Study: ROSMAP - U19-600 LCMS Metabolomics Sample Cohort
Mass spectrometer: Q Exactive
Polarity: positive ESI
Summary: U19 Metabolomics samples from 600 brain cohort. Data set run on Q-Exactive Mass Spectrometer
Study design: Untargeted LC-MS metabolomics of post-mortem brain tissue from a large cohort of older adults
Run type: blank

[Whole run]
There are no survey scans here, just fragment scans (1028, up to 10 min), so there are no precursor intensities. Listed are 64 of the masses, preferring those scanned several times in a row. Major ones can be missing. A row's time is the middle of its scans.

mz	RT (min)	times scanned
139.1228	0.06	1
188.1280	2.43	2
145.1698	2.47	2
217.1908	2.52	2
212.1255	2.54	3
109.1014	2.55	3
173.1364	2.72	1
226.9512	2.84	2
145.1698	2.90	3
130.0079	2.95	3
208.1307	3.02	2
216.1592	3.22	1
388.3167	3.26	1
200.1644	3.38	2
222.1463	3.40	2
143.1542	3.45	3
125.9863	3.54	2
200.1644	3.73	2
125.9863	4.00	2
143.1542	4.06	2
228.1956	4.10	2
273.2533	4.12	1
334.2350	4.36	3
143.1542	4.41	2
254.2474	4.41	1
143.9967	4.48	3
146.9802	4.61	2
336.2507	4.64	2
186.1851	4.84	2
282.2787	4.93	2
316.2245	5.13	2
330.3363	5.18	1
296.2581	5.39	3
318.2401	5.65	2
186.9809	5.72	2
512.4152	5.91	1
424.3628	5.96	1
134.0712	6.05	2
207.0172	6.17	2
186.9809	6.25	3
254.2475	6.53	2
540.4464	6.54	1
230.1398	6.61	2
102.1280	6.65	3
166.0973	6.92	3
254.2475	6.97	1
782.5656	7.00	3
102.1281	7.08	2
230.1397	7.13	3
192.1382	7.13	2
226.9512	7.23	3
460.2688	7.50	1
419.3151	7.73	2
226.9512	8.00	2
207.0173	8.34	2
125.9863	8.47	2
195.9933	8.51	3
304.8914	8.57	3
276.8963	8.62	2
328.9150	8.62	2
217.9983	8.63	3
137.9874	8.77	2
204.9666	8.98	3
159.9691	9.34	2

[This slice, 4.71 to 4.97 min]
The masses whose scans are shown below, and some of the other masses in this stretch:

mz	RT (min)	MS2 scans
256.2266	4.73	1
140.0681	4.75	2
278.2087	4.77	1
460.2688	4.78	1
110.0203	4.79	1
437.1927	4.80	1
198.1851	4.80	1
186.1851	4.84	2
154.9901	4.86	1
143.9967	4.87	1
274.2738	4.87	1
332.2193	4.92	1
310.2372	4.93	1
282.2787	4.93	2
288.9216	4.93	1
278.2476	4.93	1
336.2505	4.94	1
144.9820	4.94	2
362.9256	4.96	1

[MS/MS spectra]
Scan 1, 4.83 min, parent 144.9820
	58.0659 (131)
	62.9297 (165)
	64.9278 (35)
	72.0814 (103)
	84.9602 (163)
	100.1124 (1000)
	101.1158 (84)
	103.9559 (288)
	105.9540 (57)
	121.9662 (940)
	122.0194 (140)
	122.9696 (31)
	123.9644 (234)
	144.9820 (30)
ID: Likely inorganic or metal-containing ion. Estimated probability 0.80.

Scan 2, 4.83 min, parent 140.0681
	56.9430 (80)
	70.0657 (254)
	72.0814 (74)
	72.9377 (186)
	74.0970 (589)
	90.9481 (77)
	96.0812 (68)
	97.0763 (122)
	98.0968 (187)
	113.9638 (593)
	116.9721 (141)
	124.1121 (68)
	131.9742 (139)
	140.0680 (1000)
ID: No confident formula. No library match.

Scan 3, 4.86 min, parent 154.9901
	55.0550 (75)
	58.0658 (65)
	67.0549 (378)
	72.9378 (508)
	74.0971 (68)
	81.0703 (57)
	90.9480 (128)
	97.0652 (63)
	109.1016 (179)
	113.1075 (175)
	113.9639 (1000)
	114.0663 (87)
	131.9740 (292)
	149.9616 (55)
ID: Probably not a sample metabolite as such: iron adduct ion, FeC4H7N2O+. Estimated probability 0.94.

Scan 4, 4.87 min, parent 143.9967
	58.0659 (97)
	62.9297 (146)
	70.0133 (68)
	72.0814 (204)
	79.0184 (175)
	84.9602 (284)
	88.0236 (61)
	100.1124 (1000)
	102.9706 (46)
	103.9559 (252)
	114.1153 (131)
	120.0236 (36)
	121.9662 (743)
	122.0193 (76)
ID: No confident formula. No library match.

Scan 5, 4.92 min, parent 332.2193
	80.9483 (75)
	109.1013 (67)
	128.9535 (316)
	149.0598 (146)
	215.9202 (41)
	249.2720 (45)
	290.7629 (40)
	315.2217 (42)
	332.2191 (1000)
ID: Ion formula probably C18H31NNaO3+. A better scan would help confirm this.

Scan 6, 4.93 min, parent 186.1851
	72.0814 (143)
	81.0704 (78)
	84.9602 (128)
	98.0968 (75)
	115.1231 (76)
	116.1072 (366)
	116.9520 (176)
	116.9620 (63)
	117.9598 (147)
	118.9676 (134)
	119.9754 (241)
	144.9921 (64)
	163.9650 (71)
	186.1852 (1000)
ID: Likely formula C11H23NO ([M+H]+, ion C11H24NO+).

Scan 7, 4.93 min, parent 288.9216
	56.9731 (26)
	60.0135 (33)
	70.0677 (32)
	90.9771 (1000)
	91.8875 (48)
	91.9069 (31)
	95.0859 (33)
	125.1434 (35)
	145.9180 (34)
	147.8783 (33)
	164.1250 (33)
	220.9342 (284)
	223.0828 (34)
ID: Likely inorganic or metal-containing ion. Estimated probability 0.80.

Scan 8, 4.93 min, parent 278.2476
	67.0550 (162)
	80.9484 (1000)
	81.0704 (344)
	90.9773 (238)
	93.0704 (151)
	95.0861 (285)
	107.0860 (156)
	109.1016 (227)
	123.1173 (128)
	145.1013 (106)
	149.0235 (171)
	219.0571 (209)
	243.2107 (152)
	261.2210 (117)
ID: Precursor loses NH3 to 261.2210, H2O + NH3 to 243.2107. Ion formula probably C18H32NO+. Estimated probability 0.64.

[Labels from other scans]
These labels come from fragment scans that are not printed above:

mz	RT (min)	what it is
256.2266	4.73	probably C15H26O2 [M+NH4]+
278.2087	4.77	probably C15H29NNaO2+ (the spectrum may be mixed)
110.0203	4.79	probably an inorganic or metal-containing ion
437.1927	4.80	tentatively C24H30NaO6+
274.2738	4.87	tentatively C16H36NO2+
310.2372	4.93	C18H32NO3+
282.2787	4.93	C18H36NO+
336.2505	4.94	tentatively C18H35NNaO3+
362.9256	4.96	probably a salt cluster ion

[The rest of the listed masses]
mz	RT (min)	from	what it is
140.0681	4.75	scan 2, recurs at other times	unassigned (perhaps background, or a peak's tail)
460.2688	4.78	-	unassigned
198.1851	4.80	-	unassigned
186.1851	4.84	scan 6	probably C11H23NO [M+H]+
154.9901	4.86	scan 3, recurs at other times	probably an iron adduct ion (perhaps background, or a peak's tail)
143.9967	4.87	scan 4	unassigned
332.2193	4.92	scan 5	tentatively C18H31NNaO3+
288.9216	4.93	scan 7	probably an inorganic or metal-containing ion
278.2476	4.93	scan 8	tentatively C18H32NO+
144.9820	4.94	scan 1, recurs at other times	probably an inorganic or metal-containing ion (perhaps background, or a peak's tail)